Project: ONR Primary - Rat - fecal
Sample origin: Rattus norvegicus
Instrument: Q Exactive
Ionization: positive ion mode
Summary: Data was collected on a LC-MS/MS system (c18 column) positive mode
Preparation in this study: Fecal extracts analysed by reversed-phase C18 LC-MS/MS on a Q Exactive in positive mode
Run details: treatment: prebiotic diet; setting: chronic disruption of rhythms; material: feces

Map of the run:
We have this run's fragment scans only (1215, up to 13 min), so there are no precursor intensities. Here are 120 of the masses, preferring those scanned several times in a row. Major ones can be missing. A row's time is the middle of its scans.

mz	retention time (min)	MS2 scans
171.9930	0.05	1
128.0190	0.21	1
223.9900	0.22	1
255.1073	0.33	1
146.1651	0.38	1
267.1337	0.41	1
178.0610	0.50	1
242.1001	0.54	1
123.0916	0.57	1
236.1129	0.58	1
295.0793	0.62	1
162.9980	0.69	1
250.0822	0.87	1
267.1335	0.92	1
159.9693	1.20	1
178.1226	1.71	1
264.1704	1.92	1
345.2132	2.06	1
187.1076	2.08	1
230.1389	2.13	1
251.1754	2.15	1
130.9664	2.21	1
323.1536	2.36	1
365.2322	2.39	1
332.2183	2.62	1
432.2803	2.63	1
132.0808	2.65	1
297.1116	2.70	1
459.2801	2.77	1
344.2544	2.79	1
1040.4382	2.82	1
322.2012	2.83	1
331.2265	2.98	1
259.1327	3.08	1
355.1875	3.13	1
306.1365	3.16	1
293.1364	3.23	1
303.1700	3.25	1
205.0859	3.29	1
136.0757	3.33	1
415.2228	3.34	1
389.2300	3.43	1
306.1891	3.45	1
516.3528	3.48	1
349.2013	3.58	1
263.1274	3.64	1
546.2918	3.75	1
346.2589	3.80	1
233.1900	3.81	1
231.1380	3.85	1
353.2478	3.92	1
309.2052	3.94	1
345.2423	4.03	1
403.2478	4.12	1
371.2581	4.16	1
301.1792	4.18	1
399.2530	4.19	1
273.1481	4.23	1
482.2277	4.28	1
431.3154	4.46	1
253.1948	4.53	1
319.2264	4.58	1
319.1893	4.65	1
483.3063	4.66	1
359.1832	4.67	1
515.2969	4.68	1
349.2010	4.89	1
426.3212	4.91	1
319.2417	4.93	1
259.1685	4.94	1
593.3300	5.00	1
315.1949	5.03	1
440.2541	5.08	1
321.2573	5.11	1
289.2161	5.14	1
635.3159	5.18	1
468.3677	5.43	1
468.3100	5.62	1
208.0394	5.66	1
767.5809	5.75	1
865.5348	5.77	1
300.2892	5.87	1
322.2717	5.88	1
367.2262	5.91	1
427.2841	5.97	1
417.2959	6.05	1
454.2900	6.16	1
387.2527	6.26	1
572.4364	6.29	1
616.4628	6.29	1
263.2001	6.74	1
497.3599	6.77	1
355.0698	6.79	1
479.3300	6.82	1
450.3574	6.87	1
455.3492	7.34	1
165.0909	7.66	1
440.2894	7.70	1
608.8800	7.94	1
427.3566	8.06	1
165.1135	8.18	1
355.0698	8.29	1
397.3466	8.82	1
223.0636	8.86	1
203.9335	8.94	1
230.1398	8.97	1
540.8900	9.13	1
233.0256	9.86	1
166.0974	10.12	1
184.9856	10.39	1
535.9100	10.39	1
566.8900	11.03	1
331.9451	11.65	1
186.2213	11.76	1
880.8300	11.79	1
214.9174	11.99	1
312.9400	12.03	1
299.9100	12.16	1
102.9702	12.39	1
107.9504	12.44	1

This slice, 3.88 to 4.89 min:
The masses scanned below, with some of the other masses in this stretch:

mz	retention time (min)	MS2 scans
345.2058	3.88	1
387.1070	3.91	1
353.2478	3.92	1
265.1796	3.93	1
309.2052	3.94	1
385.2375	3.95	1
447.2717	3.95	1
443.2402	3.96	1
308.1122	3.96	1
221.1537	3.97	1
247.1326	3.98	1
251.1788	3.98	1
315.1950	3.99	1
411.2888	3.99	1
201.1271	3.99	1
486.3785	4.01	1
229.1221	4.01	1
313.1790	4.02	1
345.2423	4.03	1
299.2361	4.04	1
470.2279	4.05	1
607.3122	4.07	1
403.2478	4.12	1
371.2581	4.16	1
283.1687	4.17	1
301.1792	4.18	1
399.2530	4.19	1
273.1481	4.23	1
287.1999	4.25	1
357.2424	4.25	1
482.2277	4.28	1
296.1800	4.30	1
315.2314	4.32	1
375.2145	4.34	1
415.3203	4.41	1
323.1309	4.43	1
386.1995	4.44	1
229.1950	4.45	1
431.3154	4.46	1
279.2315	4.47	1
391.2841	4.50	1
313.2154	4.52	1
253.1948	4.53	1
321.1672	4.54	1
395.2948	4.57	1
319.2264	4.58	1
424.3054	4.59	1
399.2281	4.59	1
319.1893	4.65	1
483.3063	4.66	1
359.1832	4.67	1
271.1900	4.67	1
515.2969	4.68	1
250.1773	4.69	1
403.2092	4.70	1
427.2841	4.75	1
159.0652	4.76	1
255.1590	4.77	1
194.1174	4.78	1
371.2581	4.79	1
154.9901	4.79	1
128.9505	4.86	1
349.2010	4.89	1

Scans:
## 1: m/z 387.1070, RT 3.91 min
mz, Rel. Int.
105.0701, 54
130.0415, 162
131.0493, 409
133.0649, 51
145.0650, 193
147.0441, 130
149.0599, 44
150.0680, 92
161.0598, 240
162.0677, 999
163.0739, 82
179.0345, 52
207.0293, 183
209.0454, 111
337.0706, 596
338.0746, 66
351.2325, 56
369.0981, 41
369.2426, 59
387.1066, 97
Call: [M+H]+ of Cleomiscosin A (C20H18O8); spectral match. COc1cc(C2Oc3c(OC)cc4ccc(=O)oc4c3OC2CO)ccc1O.
Peak assignments: 105.0701 C8H9+ | 130.0415 C9H6O+• | 131.0493 C9H7O+ | 133.0649 C9H9O+ | 145.0650 C10H9O+ | 147.0441 C9H7O2+ | 149.0599 C9H9O2+ | 161.0598 C10H9O2+ | 162.0677 C10H10O2+• | 179.0345 C9H7O4+ | 207.0293 C10H7O5+ | 209.0454 C10H9O5+ | 337.0706 C19H13O6+ | 369.0981 C20H17O7+ (loss of H2O) | 387.1066 C20H19O8+ (precursor)

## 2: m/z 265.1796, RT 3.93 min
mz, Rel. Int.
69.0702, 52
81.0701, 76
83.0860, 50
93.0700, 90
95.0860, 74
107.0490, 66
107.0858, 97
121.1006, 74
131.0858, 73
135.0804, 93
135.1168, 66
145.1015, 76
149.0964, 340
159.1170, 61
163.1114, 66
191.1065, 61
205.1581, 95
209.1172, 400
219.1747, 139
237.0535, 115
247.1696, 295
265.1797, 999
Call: Ion formula C16H25O3+; adduct and structure open.
Peak assignments: 69.0702 C5H9+ | 81.0701 C6H9+ | 83.0860 C6H11+ | 93.0700 C7H9+ | 95.0860 C7H11+ | 107.0490 C7H7O+ | 107.0858 C8H11+ | 121.1006 C9H13+ | 131.0858 C10H11+ | 135.0804 C9H11O+ | 135.1168 C10H15+ | 145.1015 C11H13+ | 149.0964 C10H13O+ | 159.1170 C12H15+ | 163.1114 C11H15O+ | 191.1065 C12H15O2+ (loss of C4H10O) | 205.1581 C14H21O+ (loss of C2H4O2) | 209.1172 C12H17O3+ (loss of C4H8) | 219.1747 C15H23O+ (loss of CH2O2) | 247.1696 C16H23O2+ (loss of H2O) | 265.1797 C16H25O3+ (precursor)

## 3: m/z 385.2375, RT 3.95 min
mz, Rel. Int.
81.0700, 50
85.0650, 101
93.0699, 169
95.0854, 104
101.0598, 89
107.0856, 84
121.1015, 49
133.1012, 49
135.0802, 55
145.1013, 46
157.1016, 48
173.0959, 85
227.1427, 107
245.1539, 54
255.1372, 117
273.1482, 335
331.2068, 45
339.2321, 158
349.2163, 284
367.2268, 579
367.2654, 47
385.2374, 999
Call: Ion formula C24H33O4+; adduct and structure open. Likely class: Steroids and steroid derivatives.
Peak assignments: 81.0700 C6H9+ | 85.0650 C5H9O+ | 93.0699 C7H9+ | 95.0854 C7H11+ | 101.0598 C5H9O2+ | 107.0856 C8H11+ | 121.1015 C9H13+ | 133.1012 C10H13+ | 135.0802 C9H11O+ | 145.1013 C11H13+ | 157.1016 C12H13+ | 173.0959 C12H13O+ | 227.1427 C16H19O+ | 245.1539 C16H21O2+ | 255.1372 C17H19O2+ | 273.1482 C17H21O3+ | 331.2068 C24H27O+ (loss of 3 H2O) | 339.2321 C23H31O2+ (loss of CH2O2) | 349.2163 C24H29O2+ (loss of 2 H2O) | 367.2268 C24H31O3+ (loss of H2O) | 385.2374 C24H33O4+ (precursor)

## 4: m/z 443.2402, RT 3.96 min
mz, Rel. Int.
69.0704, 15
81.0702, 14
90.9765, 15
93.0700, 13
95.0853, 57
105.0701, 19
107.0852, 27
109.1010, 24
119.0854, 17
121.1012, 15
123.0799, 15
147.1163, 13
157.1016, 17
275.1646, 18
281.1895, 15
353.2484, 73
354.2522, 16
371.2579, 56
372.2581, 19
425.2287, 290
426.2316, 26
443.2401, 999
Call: C24H36NaO6+; most likely C24H36O6 as [M+Na]+. No structure assigned.
Peak assignments: 69.0704 C5H9+ | 81.0702 C6H9+ | 93.0700 C7H9+ | 95.0853 C7H11+ | 105.0701 C8H9+ | 107.0852 C8H11+ | 109.1010 C8H13+ | 119.0854 C9H11+ | 121.1012 C9H13+ | 123.0799 C8H11O+ | 147.1163 C11H15+ | 157.1016 C12H13+ | 275.1646 C17H23O3+ | 281.1895 C20H25O+ | 425.2287 C24H34NaO5+ (loss of H2O) | 443.2401 C24H36NaO6+ (precursor)

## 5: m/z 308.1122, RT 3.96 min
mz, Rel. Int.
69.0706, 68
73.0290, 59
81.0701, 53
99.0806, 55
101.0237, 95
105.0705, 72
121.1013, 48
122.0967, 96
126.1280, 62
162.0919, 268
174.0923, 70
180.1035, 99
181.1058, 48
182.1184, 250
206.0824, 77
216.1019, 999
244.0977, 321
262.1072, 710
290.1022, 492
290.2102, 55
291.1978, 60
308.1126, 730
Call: C15H18NO6+; most likely C15H17NO6 as [M+H]+. No structure assigned.
Peak assignments: 69.0706 C5H9+ | 73.0290 C3H5O2+ | 81.0701 C6H9+ | 99.0806 C6H11O+ | 101.0237 C4H5O3+ | 105.0705 C8H9+ | 121.1013 C9H13+ | 122.0967 C8H12N+ | 162.0919 C10H12NO+ | 174.0923 C11H12NO+ | 206.0824 C11H12NO3+ | 216.1019 C13H14NO2+ (loss of C2H4O4) | 244.0977 C14H14NO3+ (loss of CH2O2 + H2O) | 262.1072 C14H16NO4+ (loss of CH2O2) | 290.1022 C15H16NO5+ (loss of H2O) | 308.1126 C15H18NO6+ (precursor)

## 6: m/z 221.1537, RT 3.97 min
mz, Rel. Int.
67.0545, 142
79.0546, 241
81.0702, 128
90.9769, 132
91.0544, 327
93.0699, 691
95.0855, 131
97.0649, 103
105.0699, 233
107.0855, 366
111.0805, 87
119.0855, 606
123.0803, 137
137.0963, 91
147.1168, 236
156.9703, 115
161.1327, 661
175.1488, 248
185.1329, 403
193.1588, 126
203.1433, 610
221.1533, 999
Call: Ion formula C14H21O2+; adduct and structure open.
Peak assignments: 67.0545 C5H7+ | 79.0546 C6H7+ | 81.0702 C6H9+ | 91.0544 C7H7+ | 93.0699 C7H9+ | 95.0855 C7H11+ | 97.0649 C6H9O+ | 105.0699 C8H9+ | 107.0855 C8H11+ | 111.0805 C7H11O+ | 119.0855 C9H11+ | 123.0803 C8H11O+ (loss of C6H10O) | 137.0963 C9H13O+ (loss of C5H8O) | 147.1168 C11H15+ (loss of C3H6O2) | 161.1327 C12H17+ (loss of C2H4O2) | 175.1488 C13H19+ (loss of CH2O2) | 185.1329 C14H17+ (loss of 2 H2O) | 193.1588 C13H21O+ (loss of CO) | 203.1433 C14H19O+ (loss of H2O) | 221.1533 C14H21O2+ (precursor)

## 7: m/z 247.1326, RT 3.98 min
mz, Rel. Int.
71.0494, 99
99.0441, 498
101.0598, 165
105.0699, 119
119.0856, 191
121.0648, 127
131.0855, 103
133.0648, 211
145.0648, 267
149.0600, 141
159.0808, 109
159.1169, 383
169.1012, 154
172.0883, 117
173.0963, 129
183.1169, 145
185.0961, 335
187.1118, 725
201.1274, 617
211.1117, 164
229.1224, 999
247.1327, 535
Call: Ion formula C15H19O3+; adduct and structure open.
Peak assignments: 71.0494 C4H7O+ | 99.0441 C5H7O2+ | 101.0598 C5H9O2+ | 105.0699 C8H9+ | 119.0856 C9H11+ | 121.0648 C8H9O+ | 131.0855 C10H11+ | 133.0648 C9H9O+ | 145.0648 C10H9O+ | 149.0600 C9H9O2+ (loss of C6H10O) | 159.0808 C11H11O+ (loss of C4H8O2) | 159.1169 C12H15+ (loss of C3H4O3) | 169.1012 C13H13+ (loss of C2H6O3) | 172.0883 C12H12O+• | 173.0963 C12H13O+ (loss of C3H6O2) | 183.1169 C14H15+ (loss of CH2O2 + H2O) | 185.0961 C13H13O+ (loss of C2H6O2) | 187.1118 C13H15O+ (loss of C2H4O2) | 201.1274 C14H17O+ (loss of CH2O2) | 211.1117 C15H15O+ (loss of 2 H2O) | 229.1224 C15H17O2+ (loss of H2O) | 247.1327 C15H19O3+ (precursor)

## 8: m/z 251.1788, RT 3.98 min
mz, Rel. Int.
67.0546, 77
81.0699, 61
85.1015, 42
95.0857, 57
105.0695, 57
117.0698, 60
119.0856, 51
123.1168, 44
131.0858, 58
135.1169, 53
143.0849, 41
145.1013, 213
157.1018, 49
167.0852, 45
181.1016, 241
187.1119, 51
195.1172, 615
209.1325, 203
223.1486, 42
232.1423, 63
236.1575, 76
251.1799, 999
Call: Ion formula C19H23+; adduct and structure open.
Peak assignments: 67.0546 C5H7+ | 81.0699 C6H9+ | 85.1015 C6H13+ | 95.0857 C7H11+ | 105.0695 C8H9+ | 117.0698 C9H9+ | 119.0856 C9H11+ | 123.1168 C9H15+ | 131.0858 C10H11+ | 135.1169 C10H15+ | 143.0849 C11H11+ | 145.1013 C11H13+ | 157.1018 C12H13+ (loss of C7H10) | 167.0852 C13H11+ (loss of C6H12) | 181.1016 C14H13+ (loss of C5H10) | 195.1172 C15H15+ (loss of C4H8) | 209.1325 C16H17+ (loss of C3H6) | 223.1486 C17H19+ (loss of C2H4) | 251.1799 C19H23+ (precursor)

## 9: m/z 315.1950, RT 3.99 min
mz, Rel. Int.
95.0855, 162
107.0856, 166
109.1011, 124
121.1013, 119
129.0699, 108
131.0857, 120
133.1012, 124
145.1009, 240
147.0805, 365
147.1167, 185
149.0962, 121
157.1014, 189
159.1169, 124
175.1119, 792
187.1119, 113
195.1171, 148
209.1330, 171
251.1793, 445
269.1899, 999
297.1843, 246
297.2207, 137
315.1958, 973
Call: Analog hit: 7-hydroxy-1,4a-dimethyl-9-oxo-7-propan-2-yl-2,3,4,4b,5,6,10,10a-octahydrophenanthrene-1-carboxylic acid | CC(C)C1(O)C=C2C(=O)CC3C(C)(C(=O)O)CCCC3(C)C2CC1 | [M+H-H2O]+ | delta -2.0157 | -H2. Ion formula C20H27O3+. Treat the relationship as a lead only.
Peak assignments: 95.0855 C7H11+ | 107.0856 C8H11+ | 109.1011 C8H13+ | 121.1013 C9H13+ | 129.0699 C10H9+ | 131.0857 C10H11+ | 133.1012 C10H13+ | 145.1009 C11H13+ | 147.0805 C10H11O+ | 147.1167 C11H15+ | 149.0962 C10H13O+ | 157.1014 C12H13+ | 159.1169 C12H15+ | 175.1119 C12H15O+ | 187.1119 C13H15O+ | 195.1171 C15H15+ | 209.1330 C16H17+ | 251.1793 C19H23+ (loss of CH2O2 + H2O) | 269.1899 C19H25O+ (loss of CH2O2) | 297.1843 C20H25O2+ (loss of H2O) | 315.1958 C20H27O3+ (precursor)

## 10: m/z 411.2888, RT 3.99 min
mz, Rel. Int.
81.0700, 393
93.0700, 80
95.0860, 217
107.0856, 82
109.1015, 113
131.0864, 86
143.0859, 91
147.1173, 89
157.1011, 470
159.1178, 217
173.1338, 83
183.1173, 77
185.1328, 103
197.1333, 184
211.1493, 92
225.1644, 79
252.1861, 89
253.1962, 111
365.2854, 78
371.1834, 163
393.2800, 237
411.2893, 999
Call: Ion formula C27H39O3+; adduct and structure open.
Peak assignments: 81.0700 C6H9+ | 93.0700 C7H9+ | 95.0860 C7H11+ | 107.0856 C8H11+ | 109.1015 C8H13+ | 131.0864 C10H11+ | 143.0859 C11H11+ | 147.1173 C11H15+ | 157.1011 C12H13+ | 159.1178 C12H15+ | 183.1173 C14H15+ | 185.1328 C14H17+ | 197.1333 C15H17+ | 211.1493 C16H19+ | 225.1644 C17H21+ | 253.1962 C19H25+ | 365.2854 C26H37O+ (loss of CH2O2) | 393.2800 C27H37O2+ (loss of H2O) | 411.2893 C27H39O3+ (precursor)

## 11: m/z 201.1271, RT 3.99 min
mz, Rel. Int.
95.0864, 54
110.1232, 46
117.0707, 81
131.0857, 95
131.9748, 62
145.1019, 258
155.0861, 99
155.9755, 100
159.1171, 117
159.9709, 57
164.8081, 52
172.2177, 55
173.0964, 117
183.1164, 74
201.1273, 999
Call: Ion formula C14H17O+; adduct and structure open.
Structure candidates, most likely first: pentacyclo[6.6.0.01,11.02,11.03,7]tetradec-4-en-10-one, O=C1CC2C3CC=CC3C3C14CCCC234 as [M+H]+ (6%) | Pterosin B, Cc1cc2c(c(C)c1CCO)C(=O)C(C)C2 as [M+H-H2O]+ (5%) | 3-(2-ethyl-2,3-dihydro-1H-inden-5-yl)prop-2-enal, CCC1Cc2ccc(C=CC=O)cc2C1 as [M+H]+ (4%) | something else (85%)
Peak assignments: 95.0864 C7H11+ | 117.0707 C9H9+ (loss of C5H8O) | 131.0857 C10H11+ (loss of C4H6O) | 145.1019 C11H13+ (loss of C3H4O) | 155.0861 C12H11+ (loss of C2H6O) | 159.1171 C12H15+ (loss of C2H2O) | 173.0964 C12H13O+ (loss of C2H4) | 183.1164 C14H15+ (loss of H2O) | 201.1273 C14H17O+ (precursor)

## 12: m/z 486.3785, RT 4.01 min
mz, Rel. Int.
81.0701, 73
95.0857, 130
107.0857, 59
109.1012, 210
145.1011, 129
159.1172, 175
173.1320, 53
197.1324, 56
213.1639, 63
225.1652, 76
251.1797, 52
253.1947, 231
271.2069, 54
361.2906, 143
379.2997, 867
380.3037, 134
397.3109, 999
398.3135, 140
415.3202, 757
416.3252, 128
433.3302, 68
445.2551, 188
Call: C27H52NO6+; most likely C27H48O6 as [M+NH4]+. No structure assigned. Likely class: Steroids and steroid derivatives.
Peak assignments: 81.0701 C6H9+ | 95.0857 C7H11+ | 107.0857 C8H11+ | 109.1012 C8H13+ | 145.1011 C11H13+ | 159.1172 C12H15+ | 173.1320 C13H17+ | 197.1324 C15H17+ | 213.1639 C16H21+ | 251.1797 C19H23+ | 253.1947 C19H25+ | 397.3109 C27H41O2+ | 415.3202 C27H43O3+ | 433.3302 C27H45O4+ (loss of 2 H2O + NH3)

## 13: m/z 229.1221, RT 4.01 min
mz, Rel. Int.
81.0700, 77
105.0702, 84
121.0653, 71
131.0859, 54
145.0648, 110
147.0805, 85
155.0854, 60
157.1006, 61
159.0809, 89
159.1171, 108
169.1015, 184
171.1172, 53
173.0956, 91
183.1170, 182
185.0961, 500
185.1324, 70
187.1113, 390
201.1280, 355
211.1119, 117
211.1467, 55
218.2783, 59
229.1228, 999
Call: Ion formula C15H17O2+; adduct and structure open.
Peak assignments: 81.0700 C6H9+ | 105.0702 C8H9+ | 121.0653 C8H9O+ | 131.0859 C10H11+ (loss of C5H6O2) | 145.0648 C10H9O+ (loss of C5H8O) | 147.0805 C10H11O+ (loss of C5H6O) | 155.0854 C12H11+ (loss of C3H6O2) | 157.1006 C12H13+ (loss of C3H4O2) | 159.0809 C11H11O+ (loss of C4H6O) | 159.1171 C12H15+ (loss of C3H2O2) | 169.1015 C13H13+ (loss of C2H4O2) | 171.1172 C13H15+ (loss of C2H2O2) | 173.0956 C12H13O+ (loss of C3H4O) | 183.1170 C14H15+ (loss of CH2O2) | 185.0961 C13H13O+ (loss of C2H4O) | 185.1324 C14H17+ (loss of CO2) | 187.1113 C13H15O+ (loss of C2H2O) | 201.1280 C14H17O+ (loss of CO) | 211.1119 C15H15O+ (loss of H2O) | 229.1228 C15H17O2+ (precursor)

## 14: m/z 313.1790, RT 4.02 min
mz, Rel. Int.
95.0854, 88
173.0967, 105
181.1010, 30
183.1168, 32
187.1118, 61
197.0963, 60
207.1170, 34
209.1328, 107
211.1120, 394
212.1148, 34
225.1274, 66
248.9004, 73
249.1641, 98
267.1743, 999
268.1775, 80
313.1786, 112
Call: Ion formula C20H25O3+; adduct and structure open.
Peak assignments: 95.0854 C7H11+ | 173.0967 C12H13O+ | 187.1118 C13H15O+ | 197.0963 C14H13O+ | 209.1328 C16H17+ | 211.1120 C15H15O+ | 225.1274 C16H17O+ (loss of C4H8O2) | 249.1641 C19H21+ (loss of CH2O2 + H2O) | 267.1743 C19H23O+ (loss of CH2O2) | 313.1786 C20H25O3+ (precursor)

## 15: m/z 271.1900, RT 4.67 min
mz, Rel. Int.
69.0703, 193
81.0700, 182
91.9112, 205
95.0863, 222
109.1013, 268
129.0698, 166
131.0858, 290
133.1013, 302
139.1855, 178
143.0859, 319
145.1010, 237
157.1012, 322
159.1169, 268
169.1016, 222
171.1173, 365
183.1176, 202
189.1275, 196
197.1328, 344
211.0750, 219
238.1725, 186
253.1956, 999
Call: Small ions: 109.1013 C8H13+, 95.0863 C7H11+, 81.0700 C6H9+, 69.0703 C5H9+. No confident formula. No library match.

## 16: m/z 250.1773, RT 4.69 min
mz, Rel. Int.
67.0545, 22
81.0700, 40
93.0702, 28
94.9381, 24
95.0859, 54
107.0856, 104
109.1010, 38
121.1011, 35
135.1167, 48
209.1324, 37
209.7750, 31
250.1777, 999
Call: C13H25NNaO2+; most likely C13H25NO2 as [M+Na]+. No structure assigned. This ion alone may not settle the call.
Peak assignments: 67.0545 C5H7+ | 81.0700 C6H9+ | 93.0702 C7H9+ | 95.0859 C7H11+ | 107.0856 C8H11+ | 109.1010 C8H13+ | 121.1011 C9H13+ | 135.1167 C10H15+ | 250.1777 C13H25NNaO2+ (precursor)

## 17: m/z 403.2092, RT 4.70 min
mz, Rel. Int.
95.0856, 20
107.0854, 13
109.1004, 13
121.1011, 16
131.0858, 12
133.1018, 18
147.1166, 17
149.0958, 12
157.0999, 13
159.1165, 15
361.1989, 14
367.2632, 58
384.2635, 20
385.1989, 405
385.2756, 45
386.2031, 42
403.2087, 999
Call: C21H32NaO6+; most likely C21H32O6 as [M+Na]+. No structure assigned.
Peak assignments: 95.0856 C7H11+ | 133.1018 C10H13+ | 147.1166 C11H15+ | 385.1989 C21H30NaO5+ (loss of H2O) | 403.2087 C21H32NaO6+ (precursor)

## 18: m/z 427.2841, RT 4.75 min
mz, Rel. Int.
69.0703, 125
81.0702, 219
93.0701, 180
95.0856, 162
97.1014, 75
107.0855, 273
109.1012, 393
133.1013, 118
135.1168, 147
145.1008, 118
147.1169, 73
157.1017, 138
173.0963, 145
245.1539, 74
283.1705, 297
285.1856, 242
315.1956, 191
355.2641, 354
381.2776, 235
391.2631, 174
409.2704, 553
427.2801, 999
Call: Neutral losses: 2 H2O to 391.2631. Small ions: 157.1017 C12H13+, 147.1169 C11H15+, 145.1008 C11H13+, 135.1168 C10H15+, 133.1013 C10H13+, 109.1012 C8H13+, 107.0855 C8H11+, 97.1014 C7H13+, 95.0856 C7H11+, 93.0701 C7H9+, 81.0702 C6H9+, 69.0703 C5H9+. No confident formula. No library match.

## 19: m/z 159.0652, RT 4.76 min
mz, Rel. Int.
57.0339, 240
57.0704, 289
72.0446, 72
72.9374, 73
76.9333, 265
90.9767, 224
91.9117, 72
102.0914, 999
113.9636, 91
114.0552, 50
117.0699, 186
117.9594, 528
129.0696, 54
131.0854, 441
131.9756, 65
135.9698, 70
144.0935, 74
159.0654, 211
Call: Best ion formula, uncertain: C7H11O4+. This spectrum alone may not be enough to confirm it.

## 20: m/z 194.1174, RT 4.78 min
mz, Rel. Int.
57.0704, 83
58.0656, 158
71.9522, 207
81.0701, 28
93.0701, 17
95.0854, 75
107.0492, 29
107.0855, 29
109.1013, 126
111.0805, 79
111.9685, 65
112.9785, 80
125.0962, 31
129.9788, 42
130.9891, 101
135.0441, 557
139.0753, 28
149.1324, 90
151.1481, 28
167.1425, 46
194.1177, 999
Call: C11H16NO2+; most likely C11H16NO2 as [M]+. No structure assigned.
Structure candidates for C11H16NO2 [M]+, most likely first: (4-carboxyphenyl)methyl-trimethylazanium, C[N+](C)(C)Cc1ccc(C(=O)O)cc1 (46%) | something else (54%)
Peak assignments: 57.0704 C4H9+ | 58.0656 C3H8N+ | 81.0701 C6H9+ | 95.0854 C7H11+ (loss of C4H5NO2) | 107.0492 C7H7O+ (loss of C4H9NO) | 107.0855 C8H11+ (loss of C3H5NO2) | 109.1013 C8H13+ (loss of C3H3NO2) | 111.0805 C7H11O+ (loss of C4H5NO) | 125.0962 C8H13O+ (loss of C3H3NO) | 135.0441 C8H7O2+ (loss of C3H9N) | 139.0753 C8H11O2+ (loss of C3H5N) | 194.1177 C11H16NO2+ (precursor)

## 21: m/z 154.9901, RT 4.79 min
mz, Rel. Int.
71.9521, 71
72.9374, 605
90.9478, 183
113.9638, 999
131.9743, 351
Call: Reads as inorganic or metal-containing ion.

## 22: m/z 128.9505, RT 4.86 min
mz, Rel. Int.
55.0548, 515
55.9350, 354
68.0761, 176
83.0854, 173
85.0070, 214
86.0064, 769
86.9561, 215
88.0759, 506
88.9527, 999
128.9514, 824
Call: Reads as inorganic or metal-containing ion. This scan alone may not settle the call.

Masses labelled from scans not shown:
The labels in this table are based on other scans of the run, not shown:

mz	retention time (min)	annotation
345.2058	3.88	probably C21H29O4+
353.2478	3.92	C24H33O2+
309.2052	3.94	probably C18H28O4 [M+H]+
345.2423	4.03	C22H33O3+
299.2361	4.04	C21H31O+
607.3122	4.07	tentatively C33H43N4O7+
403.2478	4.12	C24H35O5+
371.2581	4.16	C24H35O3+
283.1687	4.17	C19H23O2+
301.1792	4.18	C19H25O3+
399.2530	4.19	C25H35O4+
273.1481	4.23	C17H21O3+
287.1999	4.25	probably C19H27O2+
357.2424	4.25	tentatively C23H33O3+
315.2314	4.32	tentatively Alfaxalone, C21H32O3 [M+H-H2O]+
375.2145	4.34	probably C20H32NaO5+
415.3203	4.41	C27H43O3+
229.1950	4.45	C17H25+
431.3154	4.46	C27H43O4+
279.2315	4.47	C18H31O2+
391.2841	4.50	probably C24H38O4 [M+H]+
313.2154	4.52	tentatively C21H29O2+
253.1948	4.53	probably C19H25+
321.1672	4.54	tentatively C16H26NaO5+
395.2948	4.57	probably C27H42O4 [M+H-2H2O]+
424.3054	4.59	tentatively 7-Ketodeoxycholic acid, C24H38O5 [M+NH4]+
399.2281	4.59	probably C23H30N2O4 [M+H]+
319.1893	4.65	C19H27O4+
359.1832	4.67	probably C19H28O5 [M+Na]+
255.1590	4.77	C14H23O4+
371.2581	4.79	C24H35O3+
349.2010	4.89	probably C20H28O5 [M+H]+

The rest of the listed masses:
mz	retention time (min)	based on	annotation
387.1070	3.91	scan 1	putatively Cleomiscosin A, C20H18O8 [M+H]+
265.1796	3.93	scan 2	C16H25O3+
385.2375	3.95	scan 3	C24H33O4+
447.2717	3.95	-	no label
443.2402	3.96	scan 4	probably C24H36O6 [M+Na]+
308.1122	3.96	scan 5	probably C15H17NO6 [M+H]+
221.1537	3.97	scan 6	C14H21O2+
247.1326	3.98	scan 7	C15H19O3+
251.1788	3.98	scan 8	C19H23+
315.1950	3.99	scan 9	C20H27O3+
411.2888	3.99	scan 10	C27H39O3+
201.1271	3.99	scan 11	C14H17O+
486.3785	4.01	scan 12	probably C27H48O6 [M+NH4]+
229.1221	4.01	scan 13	C15H17O2+
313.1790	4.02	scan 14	C20H25O3+
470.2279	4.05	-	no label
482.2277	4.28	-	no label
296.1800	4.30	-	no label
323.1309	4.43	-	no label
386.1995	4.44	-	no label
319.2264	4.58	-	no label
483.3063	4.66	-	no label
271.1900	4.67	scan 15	no label
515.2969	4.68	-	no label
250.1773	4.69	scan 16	probably C13H25NO2 [M+Na]+
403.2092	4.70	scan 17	probably C21H32O6 [M+Na]+
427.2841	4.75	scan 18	no label
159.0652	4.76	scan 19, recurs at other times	tentatively C7H11O4+ (perhaps background, or a peak's tail)
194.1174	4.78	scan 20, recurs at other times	probably C11H16NO2 [M]+ (perhaps background, or a peak's tail)
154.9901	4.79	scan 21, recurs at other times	probably an inorganic or metal-containing ion (perhaps background, or a peak's tail)
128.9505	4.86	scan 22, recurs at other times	probably an inorganic or metal-containing ion (perhaps background, or a peak's tail)